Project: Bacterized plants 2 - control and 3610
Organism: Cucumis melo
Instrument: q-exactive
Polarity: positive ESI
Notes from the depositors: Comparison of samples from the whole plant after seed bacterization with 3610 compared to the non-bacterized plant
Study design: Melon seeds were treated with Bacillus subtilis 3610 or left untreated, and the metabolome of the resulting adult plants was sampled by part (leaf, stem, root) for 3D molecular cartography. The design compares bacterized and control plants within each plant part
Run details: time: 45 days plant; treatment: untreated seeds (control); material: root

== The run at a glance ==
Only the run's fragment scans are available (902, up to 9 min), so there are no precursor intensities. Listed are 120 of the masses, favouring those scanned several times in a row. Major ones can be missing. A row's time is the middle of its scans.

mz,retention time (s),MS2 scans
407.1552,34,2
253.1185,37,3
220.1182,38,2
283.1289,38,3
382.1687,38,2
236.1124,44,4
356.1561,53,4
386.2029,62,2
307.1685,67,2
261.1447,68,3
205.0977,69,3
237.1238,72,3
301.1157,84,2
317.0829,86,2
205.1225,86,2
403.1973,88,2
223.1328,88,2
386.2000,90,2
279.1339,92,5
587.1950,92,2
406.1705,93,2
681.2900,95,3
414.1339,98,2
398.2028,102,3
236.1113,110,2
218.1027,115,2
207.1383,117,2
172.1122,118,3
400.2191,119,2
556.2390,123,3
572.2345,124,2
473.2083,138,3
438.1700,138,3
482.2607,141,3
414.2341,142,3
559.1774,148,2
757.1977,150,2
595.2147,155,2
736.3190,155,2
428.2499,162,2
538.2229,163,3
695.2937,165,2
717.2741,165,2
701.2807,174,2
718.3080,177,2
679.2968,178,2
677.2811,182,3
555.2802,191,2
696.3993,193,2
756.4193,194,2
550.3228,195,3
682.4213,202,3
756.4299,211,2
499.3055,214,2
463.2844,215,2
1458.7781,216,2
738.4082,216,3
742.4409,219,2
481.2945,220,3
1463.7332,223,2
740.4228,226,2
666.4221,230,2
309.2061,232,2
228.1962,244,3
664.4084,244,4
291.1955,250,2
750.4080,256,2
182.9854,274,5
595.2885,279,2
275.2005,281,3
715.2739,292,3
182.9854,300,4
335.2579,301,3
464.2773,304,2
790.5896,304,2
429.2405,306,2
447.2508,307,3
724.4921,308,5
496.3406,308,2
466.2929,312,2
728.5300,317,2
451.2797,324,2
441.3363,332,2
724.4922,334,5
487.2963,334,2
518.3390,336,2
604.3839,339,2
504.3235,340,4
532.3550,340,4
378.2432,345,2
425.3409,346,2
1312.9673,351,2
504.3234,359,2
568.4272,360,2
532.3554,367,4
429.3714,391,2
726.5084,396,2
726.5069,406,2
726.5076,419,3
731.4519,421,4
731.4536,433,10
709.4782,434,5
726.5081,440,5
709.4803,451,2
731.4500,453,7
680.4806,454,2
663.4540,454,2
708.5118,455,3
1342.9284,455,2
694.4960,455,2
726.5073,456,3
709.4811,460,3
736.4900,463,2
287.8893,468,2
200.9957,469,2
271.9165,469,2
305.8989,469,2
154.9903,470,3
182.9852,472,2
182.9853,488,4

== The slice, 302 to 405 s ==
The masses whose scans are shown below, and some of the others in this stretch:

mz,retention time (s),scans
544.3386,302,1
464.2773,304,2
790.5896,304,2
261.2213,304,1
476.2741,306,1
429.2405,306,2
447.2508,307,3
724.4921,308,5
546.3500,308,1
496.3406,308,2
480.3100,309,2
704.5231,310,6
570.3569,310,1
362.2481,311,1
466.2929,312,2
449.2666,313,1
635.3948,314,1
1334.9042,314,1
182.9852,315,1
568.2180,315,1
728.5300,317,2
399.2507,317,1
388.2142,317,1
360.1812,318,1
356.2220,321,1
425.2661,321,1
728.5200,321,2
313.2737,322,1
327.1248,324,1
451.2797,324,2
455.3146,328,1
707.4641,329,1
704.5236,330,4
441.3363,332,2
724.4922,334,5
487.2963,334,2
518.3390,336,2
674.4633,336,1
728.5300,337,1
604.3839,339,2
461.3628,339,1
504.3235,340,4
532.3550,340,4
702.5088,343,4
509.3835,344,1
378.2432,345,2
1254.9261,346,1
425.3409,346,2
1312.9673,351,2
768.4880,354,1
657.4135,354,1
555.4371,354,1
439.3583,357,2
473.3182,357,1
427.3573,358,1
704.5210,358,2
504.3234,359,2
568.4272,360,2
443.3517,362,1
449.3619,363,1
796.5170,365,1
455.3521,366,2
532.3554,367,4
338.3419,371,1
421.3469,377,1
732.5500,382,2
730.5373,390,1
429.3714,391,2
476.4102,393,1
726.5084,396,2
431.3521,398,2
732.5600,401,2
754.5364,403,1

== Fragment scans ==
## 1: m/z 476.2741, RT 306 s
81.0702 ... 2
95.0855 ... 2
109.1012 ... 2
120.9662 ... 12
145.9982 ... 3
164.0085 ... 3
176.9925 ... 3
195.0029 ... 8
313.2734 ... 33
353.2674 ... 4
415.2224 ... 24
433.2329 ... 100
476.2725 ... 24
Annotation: [M+Na]+ of LPE 16:0, C21H44NO7P; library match, given at the level the spectrum supports. The spectrum gives chain length, not branching or attachment site.
Fragment ions:
- 476.2725 = C21H44NNaO7P+ (precursor)
- 433.2329 = C19H39NaO7P+
- 415.2224 = C19H37NaO6P+
- 353.2674 = C19H38NaO4+
- 313.2734 = C19H37O3+
- 195.0029 = C3H9NaO6P+
- 176.9925 = C3H7NaO5P+
- 164.0085 = C2H8NNaO4P+
- 145.9982 = C2H6NNaO3P+

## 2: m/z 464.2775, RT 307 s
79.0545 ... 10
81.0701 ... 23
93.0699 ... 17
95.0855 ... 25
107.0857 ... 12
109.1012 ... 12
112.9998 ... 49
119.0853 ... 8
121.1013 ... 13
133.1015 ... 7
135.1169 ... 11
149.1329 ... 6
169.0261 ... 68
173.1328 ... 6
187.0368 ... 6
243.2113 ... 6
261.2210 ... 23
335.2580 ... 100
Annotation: Ion C22H43NO7P+, likely [M+NH4]+ of C22H39O7P; structure open. Likely class: Glycerophospholipids.
Chance of each structure for C22H39O7P [M+NH4]+:
- CCC=CCC=CCC=CCCCCCCCC(=O)OCC(O)COP(=O)(O)OC (in silico), p=16%
- CCC=CCC=CCC=CCCCCCCCC(=O)OC(CO)COP(=O)(O)OC (in silico), p=3%
- other, p=81%
Fragment ions:
- 335.2580 = C21H35O3+
- 261.2210 = C18H29O+
- 243.2113 = C18H27+
- 187.0368 = C4H12O6P+
- 173.1328 = C13H17+
- 169.0261 = C4H10O5P+
- 149.1329 = C11H17+
- 135.1169 = C10H15+
- 133.1015 = C10H13+
- 121.1013 = C9H13+
- 119.0853 = C9H11+
- 112.9998 = CH6O4P+
- 109.1012 = C8H13+
- 107.0857 = C8H11+
- 95.0855 = C7H11+
- 93.0699 = C7H9+
- 81.0701 = C6H9+
- 79.0545 = C6H7+

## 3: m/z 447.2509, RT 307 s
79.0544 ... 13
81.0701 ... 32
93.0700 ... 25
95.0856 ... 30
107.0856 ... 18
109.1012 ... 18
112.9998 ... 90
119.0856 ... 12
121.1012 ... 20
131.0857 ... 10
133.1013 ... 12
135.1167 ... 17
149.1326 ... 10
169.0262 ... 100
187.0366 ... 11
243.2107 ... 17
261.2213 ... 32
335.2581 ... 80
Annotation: Comes out with scan 2, and the two masses fit one molecule, C22H39O7P, as [M+NH4]+ there and [M+H]+ here. That would make the ion C22H40O7P+.
Chance of each structure for C22H39O7P [M+H]+:
- CCC=CCC=CCC=CCCCCCCCC(=O)OCC(O)COP(=O)(O)OC (in silico), p=11%
- CCC=CCC=CCC=CCCCCCCCC(=O)OC(CO)COP(=O)(O)OC (in silico), p=4%
- other, p=85%
Fragment ions:
- 335.2581 = C21H35O3+
- 261.2213 = C18H29O+
- 243.2107 = C18H27+
- 187.0366 = C4H12O6P+
- 169.0262 = C4H10O5P+
- 149.1326 = C11H17+
- 135.1167 = C10H15+
- 133.1013 = C10H13+
- 131.0857 = C10H11+
- 121.1012 = C9H13+
- 119.0856 = C9H11+
- 112.9998 = CH6O4P+
- 109.1012 = C8H13+
- 107.0856 = C8H11+
- 95.0856 = C7H11+
- 93.0700 = C7H9+
- 81.0701 = C6H9+
- 79.0544 = C6H7+

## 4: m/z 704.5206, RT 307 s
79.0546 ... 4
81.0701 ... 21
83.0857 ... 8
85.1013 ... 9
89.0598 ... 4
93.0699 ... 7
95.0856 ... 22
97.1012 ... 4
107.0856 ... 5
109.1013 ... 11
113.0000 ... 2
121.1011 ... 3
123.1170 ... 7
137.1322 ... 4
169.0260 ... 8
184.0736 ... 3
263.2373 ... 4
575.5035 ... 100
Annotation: Ion formula C38H75NO8P+; adduct and structure open. Likely class: Glycerophospholipids.
Fragment ions:
- 575.5035 = C37H67O4+
- 169.0260 = C4H10O5P+
- 123.1170 = C9H15+
- 109.1013 = C8H13+
- 107.0856 = C8H11+
- 95.0856 = C7H11+
- 93.0699 = C7H9+
- 85.1013 = C6H13+
- 83.0857 = C6H11+
- 81.0701 = C6H9+

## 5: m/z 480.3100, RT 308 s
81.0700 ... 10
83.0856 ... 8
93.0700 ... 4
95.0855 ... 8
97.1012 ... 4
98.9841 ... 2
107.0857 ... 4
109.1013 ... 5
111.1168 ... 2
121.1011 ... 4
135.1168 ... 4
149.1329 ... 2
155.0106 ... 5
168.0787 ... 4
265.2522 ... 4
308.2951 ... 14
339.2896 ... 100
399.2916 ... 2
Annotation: Level 3: LPE 18:1 | C23H46NO7P | [M+H]+. Double-bond position and branching are not determined.
Fragment ions:
- 339.2896 = C21H39O3+
- 308.2951 = C20H38NO+
- 265.2522 = C18H33O+
- 155.0106 = C3H8O5P+
- 121.1011 = C9H13+
- 109.1013 = C8H13+
- 97.1012 = C7H13+
- 95.0855 = C7H11+
- 83.0856 = C6H11+
- 81.0700 = C6H9+

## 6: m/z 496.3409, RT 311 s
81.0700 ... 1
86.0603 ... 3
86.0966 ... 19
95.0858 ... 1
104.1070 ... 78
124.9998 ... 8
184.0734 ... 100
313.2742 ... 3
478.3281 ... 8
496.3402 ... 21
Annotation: Level 3: LPC 16:0 | C24H50NO7P | [M+H]+.
Fragment ions:
- 496.3402 = C24H51NO7P+ (precursor)
- 478.3281 = C24H49NO6P+
- 184.0734 = C5H15NO4P+
- 124.9998 = C2H6O4P+
- 104.1070 = C5H14NO+
- 86.0966 = C5H12N+

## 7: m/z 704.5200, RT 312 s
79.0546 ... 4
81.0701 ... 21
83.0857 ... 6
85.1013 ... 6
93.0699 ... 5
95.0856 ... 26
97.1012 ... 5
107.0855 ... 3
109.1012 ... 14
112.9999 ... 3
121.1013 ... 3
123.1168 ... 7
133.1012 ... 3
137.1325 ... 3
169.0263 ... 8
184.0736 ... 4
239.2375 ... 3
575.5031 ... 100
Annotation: Ion formula C38H75NO8P+; adduct and structure open. Likely class: Glycerophospholipids.
Fragment ions:
- 575.5031 = C37H67O4+
- 184.0736 = C5H15NO4P+
- 169.0263 = C4H10O5P+
- 123.1168 = C9H15+
- 109.1012 = C8H13+
- 97.1012 = C7H13+
- 95.0856 = C7H11+
- 93.0699 = C7H9+
- 85.1013 = C6H13+
- 83.0857 = C6H11+
- 81.0701 = C6H9+
- 79.0546 = C6H7+

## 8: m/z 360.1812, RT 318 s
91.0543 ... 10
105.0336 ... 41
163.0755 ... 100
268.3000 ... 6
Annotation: Ion formula C20H26NO5+; adduct and structure open.
Fragment ions:
- 163.0755 = C10H11O2+
- 105.0336 = C7H5O+
- 91.0543 = C7H7+

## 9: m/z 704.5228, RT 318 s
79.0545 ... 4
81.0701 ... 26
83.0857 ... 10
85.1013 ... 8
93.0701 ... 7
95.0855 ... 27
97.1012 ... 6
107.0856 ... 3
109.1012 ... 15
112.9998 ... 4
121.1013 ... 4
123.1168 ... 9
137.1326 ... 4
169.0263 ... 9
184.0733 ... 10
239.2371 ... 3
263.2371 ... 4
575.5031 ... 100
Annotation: Ion formula C38H75NO8P+; adduct and structure open. Likely class: Glycerophospholipids.
Fragment ions:
- 575.5031 = C37H67O4+
- 184.0733 = C5H15NO4P+
- 169.0263 = C4H10O5P+
- 137.1326 = C10H17+
- 123.1168 = C9H15+
- 109.1012 = C8H13+
- 97.1012 = C7H13+
- 95.0855 = C7H11+
- 93.0701 = C7H9+
- 85.1013 = C6H13+
- 83.0857 = C6H11+
- 81.0701 = C6H9+

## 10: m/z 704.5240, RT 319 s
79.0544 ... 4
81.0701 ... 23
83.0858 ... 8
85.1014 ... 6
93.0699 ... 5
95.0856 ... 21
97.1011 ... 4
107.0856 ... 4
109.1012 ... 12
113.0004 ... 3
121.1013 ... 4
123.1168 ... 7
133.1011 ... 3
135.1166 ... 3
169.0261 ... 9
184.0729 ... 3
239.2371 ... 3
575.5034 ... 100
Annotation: Ion formula C38H75NO8P+; adduct and structure open. Likely class: Glycerophospholipids.
Fragment ions:
- 575.5034 = C37H67O4+
- 169.0261 = C4H10O5P+
- 123.1168 = C9H15+
- 109.1012 = C8H13+
- 107.0856 = C8H11+
- 97.1011 = C7H13+
- 95.0856 = C7H11+
- 93.0699 = C7H9+
- 85.1014 = C6H13+
- 83.0858 = C6H11+
- 81.0701 = C6H9+
- 79.0544 = C6H7+

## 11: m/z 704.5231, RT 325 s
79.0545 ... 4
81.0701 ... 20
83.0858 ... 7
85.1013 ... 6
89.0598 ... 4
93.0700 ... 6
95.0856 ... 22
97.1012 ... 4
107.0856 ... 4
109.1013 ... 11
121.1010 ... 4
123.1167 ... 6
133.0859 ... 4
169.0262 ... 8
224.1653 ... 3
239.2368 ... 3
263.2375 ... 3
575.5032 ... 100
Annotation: Ion formula C38H75NO8P+; adduct and structure open.
Fragment ions:
- 575.5032 = C37H67O4+
- 169.0262 = C4H10O5P+
- 123.1167 = C9H15+
- 109.1013 = C8H13+
- 97.1012 = C7H13+
- 95.0856 = C7H11+
- 93.0700 = C7H9+
- 85.1013 = C6H13+
- 83.0858 = C6H11+
- 81.0701 = C6H9+

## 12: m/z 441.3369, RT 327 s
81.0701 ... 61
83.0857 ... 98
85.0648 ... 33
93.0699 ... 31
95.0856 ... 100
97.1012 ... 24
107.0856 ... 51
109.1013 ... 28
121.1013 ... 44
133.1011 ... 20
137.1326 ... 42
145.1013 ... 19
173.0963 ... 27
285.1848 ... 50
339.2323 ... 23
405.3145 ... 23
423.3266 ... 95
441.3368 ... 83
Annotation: Ion formula C29H45O3+; adduct and structure open.
Fragment ions:
- 441.3368 = C29H45O3+ (precursor)
- 423.3266 = C29H43O2+
- 405.3145 = C29H41O+
- 339.2323 = C23H31O2+
- 285.1848 = C19H25O2+
- 173.0963 = C12H13O+
- 145.1013 = C11H13+
- 137.1326 = C10H17+
- 133.1011 = C10H13+
- 121.1013 = C9H13+
- 109.1013 = C8H13+
- 107.0856 = C8H11+
- 97.1012 = C7H13+
- 95.0856 = C7H11+
- 93.0699 = C7H9+
- 85.0648 = C5H9O+
- 83.0857 = C6H11+
- 81.0701 = C6H9+

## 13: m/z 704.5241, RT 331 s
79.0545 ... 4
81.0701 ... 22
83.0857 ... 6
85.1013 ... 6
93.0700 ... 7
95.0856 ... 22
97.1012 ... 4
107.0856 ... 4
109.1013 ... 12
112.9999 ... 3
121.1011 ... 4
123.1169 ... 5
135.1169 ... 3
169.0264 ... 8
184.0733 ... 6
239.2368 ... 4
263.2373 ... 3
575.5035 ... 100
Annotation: Ion formula C38H75NO8P+; adduct and structure open. Likely class: Glycerophospholipids.
Fragment ions:
- 575.5035 = C37H67O4+
- 184.0733 = C5H15NO4P+
- 169.0264 = C4H10O5P+
- 123.1169 = C9H15+
- 121.1011 = C9H13+
- 109.1013 = C8H13+
- 107.0856 = C8H11+
- 97.1012 = C7H13+
- 95.0856 = C7H11+
- 93.0700 = C7H9+
- 85.1013 = C6H13+
- 83.0857 = C6H11+
- 81.0701 = C6H9+
- 79.0545 = C6H7+

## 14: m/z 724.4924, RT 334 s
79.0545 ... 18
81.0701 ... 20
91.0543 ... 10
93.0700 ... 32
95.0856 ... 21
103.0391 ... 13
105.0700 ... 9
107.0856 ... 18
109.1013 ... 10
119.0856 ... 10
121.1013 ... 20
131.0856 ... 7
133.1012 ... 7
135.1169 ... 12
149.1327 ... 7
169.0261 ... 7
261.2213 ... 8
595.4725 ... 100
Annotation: Ion formula C38H72NNaO8P+; adduct and structure open. This ion alone may not settle the call.
Fragment ions:
- 261.2213 = C18H29O+
- 149.1327 = C11H17+
- 135.1169 = C10H15+
- 133.1012 = C10H13+
- 131.0856 = C10H11+
- 121.1013 = C9H13+
- 119.0856 = C9H11+
- 109.1013 = C8H13+
- 107.0856 = C8H11+
- 105.0700 = C8H9+
- 103.0391 = C4H7O3+
- 95.0856 = C7H11+
- 93.0700 = C7H9+
- 91.0543 = C7H7+
- 81.0701 = C6H9+
- 79.0545 = C6H7+

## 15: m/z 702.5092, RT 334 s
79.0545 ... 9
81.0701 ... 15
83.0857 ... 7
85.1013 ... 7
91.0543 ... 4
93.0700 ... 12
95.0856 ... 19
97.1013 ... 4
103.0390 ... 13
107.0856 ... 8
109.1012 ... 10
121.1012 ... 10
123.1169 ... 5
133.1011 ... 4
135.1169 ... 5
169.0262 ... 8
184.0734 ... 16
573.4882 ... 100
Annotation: Ion formula C38H73NO8P+; adduct and structure open. Likely class: Glycerophospholipids.
Fragment ions:
- 573.4882 = C37H65O4+
- 184.0734 = C5H15NO4P+
- 169.0262 = C4H10O5P+
- 135.1169 = C10H15+
- 123.1169 = C9H15+
- 121.1012 = C9H13+
- 109.1012 = C8H13+
- 107.0856 = C8H11+
- 103.0390 = C4H7O3+
- 97.1013 = C7H13+
- 95.0856 = C7H11+
- 93.0700 = C7H9+
- 85.1013 = C6H13+
- 83.0857 = C6H11+
- 81.0701 = C6H9+
- 79.0545 = C6H7+

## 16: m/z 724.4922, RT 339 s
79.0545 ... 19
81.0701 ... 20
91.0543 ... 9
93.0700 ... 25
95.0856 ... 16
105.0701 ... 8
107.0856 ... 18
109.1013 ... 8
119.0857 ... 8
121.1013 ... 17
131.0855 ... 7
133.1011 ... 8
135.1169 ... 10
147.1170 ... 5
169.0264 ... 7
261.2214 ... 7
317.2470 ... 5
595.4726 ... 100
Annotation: Ion formula C38H72NNaO8P+; adduct and structure open. This ion alone may not settle the call.
Fragment ions:
- 261.2214 = C18H29O+
- 147.1170 = C11H15+
- 135.1169 = C10H15+
- 133.1011 = C10H13+
- 131.0855 = C10H11+
- 121.1013 = C9H13+
- 119.0857 = C9H11+
- 109.1013 = C8H13+
- 107.0856 = C8H11+
- 105.0701 = C8H9+
- 95.0856 = C7H11+
- 93.0700 = C7H9+
- 91.0543 = C7H7+
- 81.0701 = C6H9+
- 79.0545 = C6H7+

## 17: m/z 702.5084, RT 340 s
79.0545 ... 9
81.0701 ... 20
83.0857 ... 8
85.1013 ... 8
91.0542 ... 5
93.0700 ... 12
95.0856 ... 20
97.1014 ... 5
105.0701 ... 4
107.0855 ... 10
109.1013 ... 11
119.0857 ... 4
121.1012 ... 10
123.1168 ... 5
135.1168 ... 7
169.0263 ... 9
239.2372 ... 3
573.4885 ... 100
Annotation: Ion formula C38H73NO8P+; adduct and structure open.
Fragment ions:
- 573.4885 = C37H65O4+
- 169.0263 = C4H10O5P+
- 135.1168 = C10H15+
- 123.1168 = C9H15+
- 121.1012 = C9H13+
- 119.0857 = C9H11+
- 109.1013 = C8H13+
- 107.0855 = C8H11+
- 105.0701 = C8H9+
- 97.1014 = C7H13+
- 95.0856 = C7H11+
- 93.0700 = C7H9+
- 91.0542 = C7H7+
- 85.1013 = C6H13+
- 83.0857 = C6H11+
- 81.0701 = C6H9+
- 79.0545 = C6H7+

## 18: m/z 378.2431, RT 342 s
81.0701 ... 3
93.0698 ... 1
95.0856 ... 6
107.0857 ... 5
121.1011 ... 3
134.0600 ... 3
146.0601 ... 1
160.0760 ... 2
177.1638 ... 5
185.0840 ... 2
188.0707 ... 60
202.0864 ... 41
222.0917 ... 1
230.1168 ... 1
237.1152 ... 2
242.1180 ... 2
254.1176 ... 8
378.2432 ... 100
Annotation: Ion formula C25H32NO2+; adduct and structure open.
Fragment ions:
- 378.2432 = C25H32NO2+ (precursor)
- 254.1176 = C16H16NO2+
- 202.0864 = C12H12NO2+
- 188.0707 = C11H10NO2+
- 177.1638 = C13H21+
- 134.0600 = C8H8NO+
- 121.1011 = C9H13+
- 107.0857 = C8H11+
- 95.0856 = C7H11+
- 81.0701 = C6H9+

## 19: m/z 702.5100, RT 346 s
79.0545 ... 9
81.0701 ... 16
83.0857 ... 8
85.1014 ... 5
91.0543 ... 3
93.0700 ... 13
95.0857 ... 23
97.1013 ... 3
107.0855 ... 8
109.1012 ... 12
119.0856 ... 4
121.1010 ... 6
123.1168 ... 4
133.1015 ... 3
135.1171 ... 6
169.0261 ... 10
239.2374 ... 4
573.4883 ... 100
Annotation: Ion formula C38H73NO8P+; adduct and structure open. Likely class: Glycerophospholipids.
Fragment ions:
- 573.4883 = C37H65O4+
- 169.0261 = C4H10O5P+
- 135.1171 = C10H15+
- 121.1010 = C9H13+
- 119.0856 = C9H11+
- 109.1012 = C8H13+
- 107.0855 = C8H11+
- 95.0857 = C7H11+
- 93.0700 = C7H9+
- 85.1014 = C6H13+
- 83.0857 = C6H11+
- 81.0701 = C6H9+
- 79.0545 = C6H7+

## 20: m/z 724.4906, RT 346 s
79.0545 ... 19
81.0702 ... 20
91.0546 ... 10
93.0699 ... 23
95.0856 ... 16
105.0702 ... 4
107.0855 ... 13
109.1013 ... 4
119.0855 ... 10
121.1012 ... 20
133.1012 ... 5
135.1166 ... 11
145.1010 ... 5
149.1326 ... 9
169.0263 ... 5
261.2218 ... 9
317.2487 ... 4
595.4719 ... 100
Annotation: Ion formula C38H72NNaO8P+; adduct and structure open. This ion alone may not settle the call.
Fragment ions:
- 261.2218 = C18H29O+
- 149.1326 = C11H17+
- 145.1010 = C11H13+
- 135.1166 = C10H15+
- 133.1012 = C10H13+
- 121.1012 = C9H13+
- 119.0855 = C9H11+
- 109.1013 = C8H13+
- 107.0855 = C8H11+
- 95.0856 = C7H11+
- 93.0699 = C7H9+
- 91.0546 = C7H7+
- 81.0702 = C6H9+
- 79.0545 = C6H7+

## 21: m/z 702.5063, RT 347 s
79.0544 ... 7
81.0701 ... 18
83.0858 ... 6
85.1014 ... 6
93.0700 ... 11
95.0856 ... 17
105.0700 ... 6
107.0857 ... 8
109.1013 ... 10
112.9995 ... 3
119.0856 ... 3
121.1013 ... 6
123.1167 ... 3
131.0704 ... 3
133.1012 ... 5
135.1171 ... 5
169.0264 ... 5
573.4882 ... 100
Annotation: Ion formula C38H73NO8P+; adduct and structure open. Likely class: Glycerophospholipids.
Fragment ions:
- 573.4882 = C37H65O4+
- 169.0264 = C4H10O5P+
- 135.1171 = C10H15+
- 133.1012 = C10H13+
- 121.1013 = C9H13+
- 109.1013 = C8H13+
- 107.0857 = C8H11+
- 105.0700 = C8H9+
- 95.0856 = C7H11+
- 93.0700 = C7H9+
- 85.1014 = C6H13+
- 83.0858 = C6H11+
- 81.0701 = C6H9+
- 79.0544 = C6H7+

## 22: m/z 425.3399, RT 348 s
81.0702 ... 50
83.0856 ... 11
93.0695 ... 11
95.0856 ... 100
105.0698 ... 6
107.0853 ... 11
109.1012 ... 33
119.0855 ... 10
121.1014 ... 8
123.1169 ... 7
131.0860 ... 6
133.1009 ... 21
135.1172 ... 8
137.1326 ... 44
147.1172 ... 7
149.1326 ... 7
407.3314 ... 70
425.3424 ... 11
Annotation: Ion formula C29H45O2+; adduct and structure open. Likely class: Steroids and steroid derivatives.
Fragment ions:
- 425.3424 = C29H45O2+ (precursor)
- 407.3314 = C29H43O+
- 149.1326 = C11H17+
- 147.1172 = C11H15+
- 137.1326 = C10H17+
- 135.1172 = C10H15+
- 133.1009 = C10H13+
- 131.0860 = C10H11+
- 123.1169 = C9H15+
- 121.1014 = C9H13+
- 119.0855 = C9H11+
- 109.1012 = C8H13+
- 107.0853 = C8H11+
- 105.0698 = C8H9+
- 95.0856 = C7H11+
- 93.0695 = C7H9+
- 83.0856 = C6H11+
- 81.0702 = C6H9+

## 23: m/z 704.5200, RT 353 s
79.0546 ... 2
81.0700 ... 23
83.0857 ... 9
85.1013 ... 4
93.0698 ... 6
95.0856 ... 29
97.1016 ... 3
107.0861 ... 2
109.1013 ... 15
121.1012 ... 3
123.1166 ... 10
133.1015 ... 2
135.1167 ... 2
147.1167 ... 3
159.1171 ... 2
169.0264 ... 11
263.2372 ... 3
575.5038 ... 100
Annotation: Ion formula C38H75NO8P+; adduct and structure open. Likely class: Glycerophospholipids.
Fragment ions:
- 575.5038 = C37H67O4+
- 169.0264 = C4H10O5P+
- 123.1166 = C9H15+
- 109.1013 = C8H13+
- 95.0856 = C7H11+
- 93.0698 = C7H9+
- 85.1013 = C6H13+
- 83.0857 = C6H11+
- 81.0700 = C6H9+

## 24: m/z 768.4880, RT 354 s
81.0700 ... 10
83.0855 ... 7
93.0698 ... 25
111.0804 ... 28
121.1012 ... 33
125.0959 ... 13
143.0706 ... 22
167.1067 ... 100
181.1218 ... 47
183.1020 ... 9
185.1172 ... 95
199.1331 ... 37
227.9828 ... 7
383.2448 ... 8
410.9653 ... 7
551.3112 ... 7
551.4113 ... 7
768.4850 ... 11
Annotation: [M+NH4]+ of C41H66O12. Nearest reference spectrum Monactin, CCC1CC2CCC(O2)C(C)C(=O)OC(C)CC2CCC(O2)C(C)C(=O)OC(C)CC2CCC(O2)C(C)C(=O)OC(C)CC2CCC(O2)C(C)C(=O)O1; the fit is partial, so an isomer is as likely.
Fragment ions:
- 768.4850 = C41H70NO12+ (precursor)
- 383.2448 = C21H35O6+
- 199.1331 = C11H19O3+
- 185.1172 = C10H17O3+
- 183.1020 = C10H15O3+
- 181.1218 = C11H17O2+
- 167.1067 = C10H15O2+
- 143.0706 = C7H11O3+
- 125.0959 = C8H13O+
- 121.1012 = C9H13+
- 111.0804 = C7H11O+
- 93.0698 = C7H9+

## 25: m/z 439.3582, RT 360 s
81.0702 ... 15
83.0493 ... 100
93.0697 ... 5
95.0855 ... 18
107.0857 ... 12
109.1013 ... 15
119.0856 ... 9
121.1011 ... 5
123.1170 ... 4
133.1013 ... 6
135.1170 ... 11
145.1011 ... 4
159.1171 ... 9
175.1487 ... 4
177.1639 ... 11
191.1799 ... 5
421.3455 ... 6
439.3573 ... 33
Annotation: Ion formula C30H47O2+; adduct and structure open. Likely class: Prenol lipids.
Chance of each structure for C30H46O2 [M+H]+:
- Olean-12-ene-3,11-dione, CC1(C)CCC2(C)CCC3(C)C(=CC(=O)C4C5(C)CCC(=O)C(C)(C)C5CCC43C)C2C1, p=8%
- CC1(CO)CCC2(C)CCC3(C)C(=CC(=O)C4C5(C)CC=CC(C)(C)C5CCC43C)C2C1, p=6%
- CC(C)=CC(=O)CC(C)C1CCC2(C)C3CCC4C(C)(C)C(=O)CCC45CC35CCC12C, p=4%
- other, p=82%
Fragment ions:
- 439.3573 = C30H47O2+ (precursor)
- 421.3455 = C30H45O+
- 191.1799 = C14H23+
- 177.1639 = C13H21+
- 175.1487 = C13H19+
- 159.1171 = C12H15+
- 145.1011 = C11H13+
- 135.1170 = C10H15+
- 133.1013 = C10H13+
- 123.1170 = C9H15+
- 121.1011 = C9H13+
- 119.0856 = C9H11+
- 109.1013 = C8H13+
- 107.0857 = C8H11+
- 95.0855 = C7H11+
- 93.0697 = C7H9+
- 83.0493 = C5H7O+
- 81.0702 = C6H9+

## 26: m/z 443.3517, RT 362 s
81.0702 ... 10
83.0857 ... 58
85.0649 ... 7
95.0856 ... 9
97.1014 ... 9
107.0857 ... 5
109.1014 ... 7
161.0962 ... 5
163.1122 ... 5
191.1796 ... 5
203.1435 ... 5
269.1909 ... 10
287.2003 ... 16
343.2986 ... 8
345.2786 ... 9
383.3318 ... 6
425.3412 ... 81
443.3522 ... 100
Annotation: Ion formula probably C29H47O3+. This ion alone may not settle the call.
Fragment ions:
- 443.3522 = C29H47O3+ (precursor)
- 425.3412 = C29H45O2+
- 383.3318 = C27H43O+
- 345.2786 = C23H37O2+
- 343.2986 = C24H39O+
- 287.2003 = C19H27O2+
- 269.1909 = C19H25O+
- 203.1435 = C14H19O+
- 191.1796 = C14H23+
- 163.1122 = C11H15O+
- 161.0962 = C11H13O+
- 109.1014 = C8H13+
- 107.0857 = C8H11+
- 97.1014 = C7H13+
- 95.0856 = C7H11+
- 85.0649 = C5H9O+
- 83.0857 = C6H11+
- 81.0702 = C6H9+

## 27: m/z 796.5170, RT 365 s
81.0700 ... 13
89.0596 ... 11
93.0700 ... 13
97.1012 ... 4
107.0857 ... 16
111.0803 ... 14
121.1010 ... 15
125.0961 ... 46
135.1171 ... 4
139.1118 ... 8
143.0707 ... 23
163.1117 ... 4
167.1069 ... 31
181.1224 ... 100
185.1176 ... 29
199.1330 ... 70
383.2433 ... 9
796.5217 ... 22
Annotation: Level 2: Trinactin | C43H70O12 | [M+NH4]+ | C1CC2CC(CC)OC(=O)C(C)C3CCC(CC(CC)OC(=O)C(C)C4CCC(CC(C)OC(=O)C(C)C5CCC(CC(CC)OC(=O)C(C)C1O2)O5)O4)O3. (Macrolides and analogues).
Fragment ions:
- 796.5217 = C43H74NO12+ (precursor)
- 383.2433 = C21H35O6+
- 199.1330 = C11H19O3+
- 185.1176 = C10H17O3+
- 181.1224 = C11H17O2+
- 167.1069 = C10H15O2+
- 163.1117 = C11H15O+
- 143.0707 = C7H11O3+
- 135.1171 = C10H15+
- 125.0961 = C8H13O+
- 121.1010 = C9H13+
- 111.0803 = C7H11O+
- 107.0857 = C8H11+
- 93.0700 = C7H9+
- 81.0700 = C6H9+

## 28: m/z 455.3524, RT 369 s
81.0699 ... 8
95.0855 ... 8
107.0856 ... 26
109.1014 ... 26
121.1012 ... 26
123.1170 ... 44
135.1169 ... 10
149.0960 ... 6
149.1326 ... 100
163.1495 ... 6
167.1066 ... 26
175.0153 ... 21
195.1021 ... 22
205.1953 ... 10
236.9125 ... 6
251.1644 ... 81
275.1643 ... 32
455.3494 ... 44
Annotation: Ion formula C30H47O3+; adduct and structure open.
Chance of each structure for C30H46O3 [M+H]+:
- CC1=CCCC2(CC(CC(C)C)C3=C(O2)C(C)(C)C(=O)C(C)(C)C3=O)C2CC(C)(C)C2CC1, p=20%
- C=C1CCCC2(C)OC3=C(C(=O)C(C)(C)C(=O)C3(C)C)C(CC(C)C)C2CC2C1CC2(C)C, p=16%
- CC(C)CC1C2=C(OC3(C)C=C4C(C(C)C)CCC(C)C4CC13)C(C)(C)C(=O)C(C)(C)C2=O, p=12%
- C=C1CCC2C(CC(C)C)C3=C(OC2(C)CCC2C1CC2(C)C)C(C)(C)C(=O)C(C)(C)C3=O, p=7%
- other, p=45%
Fragment ions:
- 455.3494 = C30H47O3+ (precursor)
- 275.1643 = C17H23O3+
- 251.1644 = C15H23O3+
- 205.1953 = C15H25+
- 195.1021 = C11H15O3+
- 167.1066 = C10H15O2+
- 149.1326 = C11H17+
- 149.0960 = C10H13O+
- 135.1169 = C10H15+
- 123.1170 = C9H15+
- 121.1012 = C9H13+
- 109.1014 = C8H13+
- 107.0856 = C8H11+
- 95.0855 = C7H11+
- 81.0699 = C6H9+

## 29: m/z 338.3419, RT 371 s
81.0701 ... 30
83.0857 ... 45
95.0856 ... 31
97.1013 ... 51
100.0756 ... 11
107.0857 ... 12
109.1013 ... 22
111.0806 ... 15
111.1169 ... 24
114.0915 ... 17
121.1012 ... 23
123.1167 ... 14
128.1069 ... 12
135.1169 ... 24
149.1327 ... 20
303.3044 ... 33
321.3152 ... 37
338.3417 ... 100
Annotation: Ion C22H44NO+, likely [M+H]+ of C22H43NO; structure open. Likely class: Fatty Acyls.
Fragment ions:
- 338.3417 = C22H44NO+ (precursor)
- 321.3152 = C22H41O+
- 303.3044 = C22H39+
- 149.1327 = C11H17+
- 135.1169 = C10H15+
- 128.1069 = C7H14NO+
- 123.1167 = C9H15+
- 121.1012 = C9H13+
- 114.0915 = C6H12NO+
- 111.1169 = C8H15+
- 111.0806 = C7H11O+
- 109.1013 = C8H13+
- 107.0857 = C8H11+
- 100.0756 = C5H10NO+
- 97.1013 = C7H13+
- 95.0856 = C7H11+
- 83.0857 = C6H11+
- 81.0701 = C6H9+

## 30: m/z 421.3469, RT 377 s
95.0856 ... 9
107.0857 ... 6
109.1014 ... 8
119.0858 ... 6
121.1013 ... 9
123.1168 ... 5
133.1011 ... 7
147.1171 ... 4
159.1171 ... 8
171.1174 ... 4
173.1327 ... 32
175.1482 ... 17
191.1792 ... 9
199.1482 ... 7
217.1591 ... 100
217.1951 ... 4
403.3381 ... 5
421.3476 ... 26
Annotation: Ion formula C30H45O+; adduct and structure open.
Fragment ions:
- 421.3476 = C30H45O+ (precursor)
- 403.3381 = C30H43+
- 217.1951 = C16H25+
- 217.1591 = C15H21O+
- 199.1482 = C15H19+
- 191.1792 = C14H23+
- 175.1482 = C13H19+
- 173.1327 = C13H17+
- 171.1174 = C13H15+
- 159.1171 = C12H15+
- 147.1171 = C11H15+
- 133.1011 = C10H13+
- 123.1168 = C9H15+
- 121.1013 = C9H13+
- 119.0858 = C9H11+
- 109.1014 = C8H13+
- 107.0857 = C8H11+
- 95.0856 = C7H11+

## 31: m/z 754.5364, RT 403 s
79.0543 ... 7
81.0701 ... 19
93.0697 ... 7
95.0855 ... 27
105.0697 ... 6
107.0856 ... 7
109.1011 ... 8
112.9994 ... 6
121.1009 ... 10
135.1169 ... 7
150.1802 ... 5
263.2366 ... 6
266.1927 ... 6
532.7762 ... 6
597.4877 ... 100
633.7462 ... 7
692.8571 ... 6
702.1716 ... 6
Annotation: Ion formula C40H78NNaO8P+; adduct and structure open. This ion alone may not settle the call.
Fragment ions:
- 263.2366 = C18H31O+
- 135.1169 = C10H15+
- 121.1009 = C9H13+
- 109.1011 = C8H13+
- 107.0856 = C8H11+
- 105.0697 = C8H9+
- 95.0855 = C7H11+
- 93.0697 = C7H9+
- 81.0701 = C6H9+
- 79.0543 = C6H7+

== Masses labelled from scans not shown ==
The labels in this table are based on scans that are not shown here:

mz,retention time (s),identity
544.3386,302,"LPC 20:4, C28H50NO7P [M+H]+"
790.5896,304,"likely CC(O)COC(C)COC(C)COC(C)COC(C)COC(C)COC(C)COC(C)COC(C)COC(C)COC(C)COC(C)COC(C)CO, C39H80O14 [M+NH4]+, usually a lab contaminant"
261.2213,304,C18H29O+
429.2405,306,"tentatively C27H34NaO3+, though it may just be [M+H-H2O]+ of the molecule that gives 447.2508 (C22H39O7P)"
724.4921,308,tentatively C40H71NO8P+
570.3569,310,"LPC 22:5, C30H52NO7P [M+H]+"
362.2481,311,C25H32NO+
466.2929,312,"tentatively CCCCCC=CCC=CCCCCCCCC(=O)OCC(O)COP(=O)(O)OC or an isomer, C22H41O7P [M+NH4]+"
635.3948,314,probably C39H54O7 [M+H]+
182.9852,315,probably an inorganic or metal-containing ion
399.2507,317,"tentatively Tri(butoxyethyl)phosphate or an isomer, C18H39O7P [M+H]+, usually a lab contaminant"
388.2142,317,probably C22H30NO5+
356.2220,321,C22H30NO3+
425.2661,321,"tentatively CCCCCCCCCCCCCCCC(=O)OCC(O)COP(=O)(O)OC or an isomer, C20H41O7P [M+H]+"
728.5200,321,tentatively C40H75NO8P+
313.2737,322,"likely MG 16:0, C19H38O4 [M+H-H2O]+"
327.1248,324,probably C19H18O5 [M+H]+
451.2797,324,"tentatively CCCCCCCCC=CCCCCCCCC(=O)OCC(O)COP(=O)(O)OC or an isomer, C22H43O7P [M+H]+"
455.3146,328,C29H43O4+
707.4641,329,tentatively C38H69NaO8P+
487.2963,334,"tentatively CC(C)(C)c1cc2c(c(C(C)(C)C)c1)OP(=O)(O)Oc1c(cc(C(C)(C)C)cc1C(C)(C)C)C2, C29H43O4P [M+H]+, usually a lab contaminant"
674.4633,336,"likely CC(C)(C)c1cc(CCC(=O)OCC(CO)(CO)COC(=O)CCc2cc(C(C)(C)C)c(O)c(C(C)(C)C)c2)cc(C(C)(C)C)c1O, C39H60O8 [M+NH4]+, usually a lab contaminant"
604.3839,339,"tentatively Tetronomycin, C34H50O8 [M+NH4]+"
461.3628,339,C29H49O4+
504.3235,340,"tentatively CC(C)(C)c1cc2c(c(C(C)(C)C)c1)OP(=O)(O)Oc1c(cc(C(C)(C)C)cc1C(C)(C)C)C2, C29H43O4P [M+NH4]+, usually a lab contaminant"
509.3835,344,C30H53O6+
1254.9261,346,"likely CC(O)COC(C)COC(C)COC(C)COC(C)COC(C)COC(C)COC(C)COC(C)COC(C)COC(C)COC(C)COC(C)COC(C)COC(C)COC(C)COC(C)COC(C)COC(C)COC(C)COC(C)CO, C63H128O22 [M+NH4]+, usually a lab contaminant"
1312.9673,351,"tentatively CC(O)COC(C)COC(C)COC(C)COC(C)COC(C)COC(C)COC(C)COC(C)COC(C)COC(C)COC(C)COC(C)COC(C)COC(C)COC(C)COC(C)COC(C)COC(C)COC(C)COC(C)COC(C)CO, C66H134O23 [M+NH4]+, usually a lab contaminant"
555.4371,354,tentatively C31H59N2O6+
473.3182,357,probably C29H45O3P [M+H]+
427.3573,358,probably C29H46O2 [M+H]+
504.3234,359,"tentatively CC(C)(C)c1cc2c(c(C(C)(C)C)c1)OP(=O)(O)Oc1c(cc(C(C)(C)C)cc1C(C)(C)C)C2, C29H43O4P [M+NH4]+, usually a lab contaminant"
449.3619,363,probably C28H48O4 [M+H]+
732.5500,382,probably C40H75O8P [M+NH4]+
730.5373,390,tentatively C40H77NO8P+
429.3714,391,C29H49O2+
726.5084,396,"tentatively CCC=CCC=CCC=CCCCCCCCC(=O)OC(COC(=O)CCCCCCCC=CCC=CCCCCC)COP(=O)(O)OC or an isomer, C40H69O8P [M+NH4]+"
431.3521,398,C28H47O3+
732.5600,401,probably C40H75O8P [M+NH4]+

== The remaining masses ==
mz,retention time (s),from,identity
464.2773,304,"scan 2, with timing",probably [M+NH4]+ of the molecule that gives 447.2508 (C22H39O7P)
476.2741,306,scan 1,"putatively LPE 16:0, C21H44NO7P [M+Na]+"
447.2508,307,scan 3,probably C22H39O7P [M+H]+
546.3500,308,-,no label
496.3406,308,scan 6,"LPC 16:0, C24H50NO7P [M+H]+"
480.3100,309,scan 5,"LPE 18:1, C23H46NO7P [M+H]+"
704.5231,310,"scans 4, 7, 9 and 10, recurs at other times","C38H75NO8P+ (perhaps background, or a peak's tail)"
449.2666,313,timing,probably [M+H]+ of the molecule that gives 466.2929 (tentatively CCCCCC=CCC=CCCCCCCCC(=O)OCC(O)COP(=O)(O)OC or an isomer)
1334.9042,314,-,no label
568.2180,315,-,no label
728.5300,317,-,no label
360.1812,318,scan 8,C20H26NO5+
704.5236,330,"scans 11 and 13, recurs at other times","C38H75NO8P+ (perhaps background, or a peak's tail)"
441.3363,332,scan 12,C29H45O3+
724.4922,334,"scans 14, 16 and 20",probably C38H72NNaO8P+
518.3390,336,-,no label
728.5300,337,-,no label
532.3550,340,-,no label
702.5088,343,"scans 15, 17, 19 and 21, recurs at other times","C38H73NO8P+ (perhaps background, or a peak's tail)"
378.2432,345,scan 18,C25H32NO2+
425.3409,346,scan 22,C29H45O2+
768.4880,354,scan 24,"tentatively Monactin or an isomer, C41H66O12 [M+NH4]+"
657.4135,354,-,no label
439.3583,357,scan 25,C30H47O2+
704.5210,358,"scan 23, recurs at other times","C38H75NO8P+ (perhaps background, or a peak's tail)"
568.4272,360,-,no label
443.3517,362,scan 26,tentatively C29H47O3+
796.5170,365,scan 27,"putatively Trinactin, C43H70O12 [M+NH4]+"
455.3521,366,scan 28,C30H47O3+
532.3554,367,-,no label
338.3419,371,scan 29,probably C22H43NO [M+H]+
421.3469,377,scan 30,C30H45O+
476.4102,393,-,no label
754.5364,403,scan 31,probably C40H78NNaO8P+

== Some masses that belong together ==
- At 307 s, 2 masses probably come from one molecule, C22H39O7P: 447.2508 [M+H]+ and 464.2773 [M+NH4]+.
- At 312 s, 2 masses probably come from one molecule, tentatively CCCCCC=CCC=CCCCCCCCC(=O)OCC(O)COP(=O)(O)OC or an isomer (C22H41O7P): 466.2929 [M+NH4]+ and 449.2666 [M+H]+.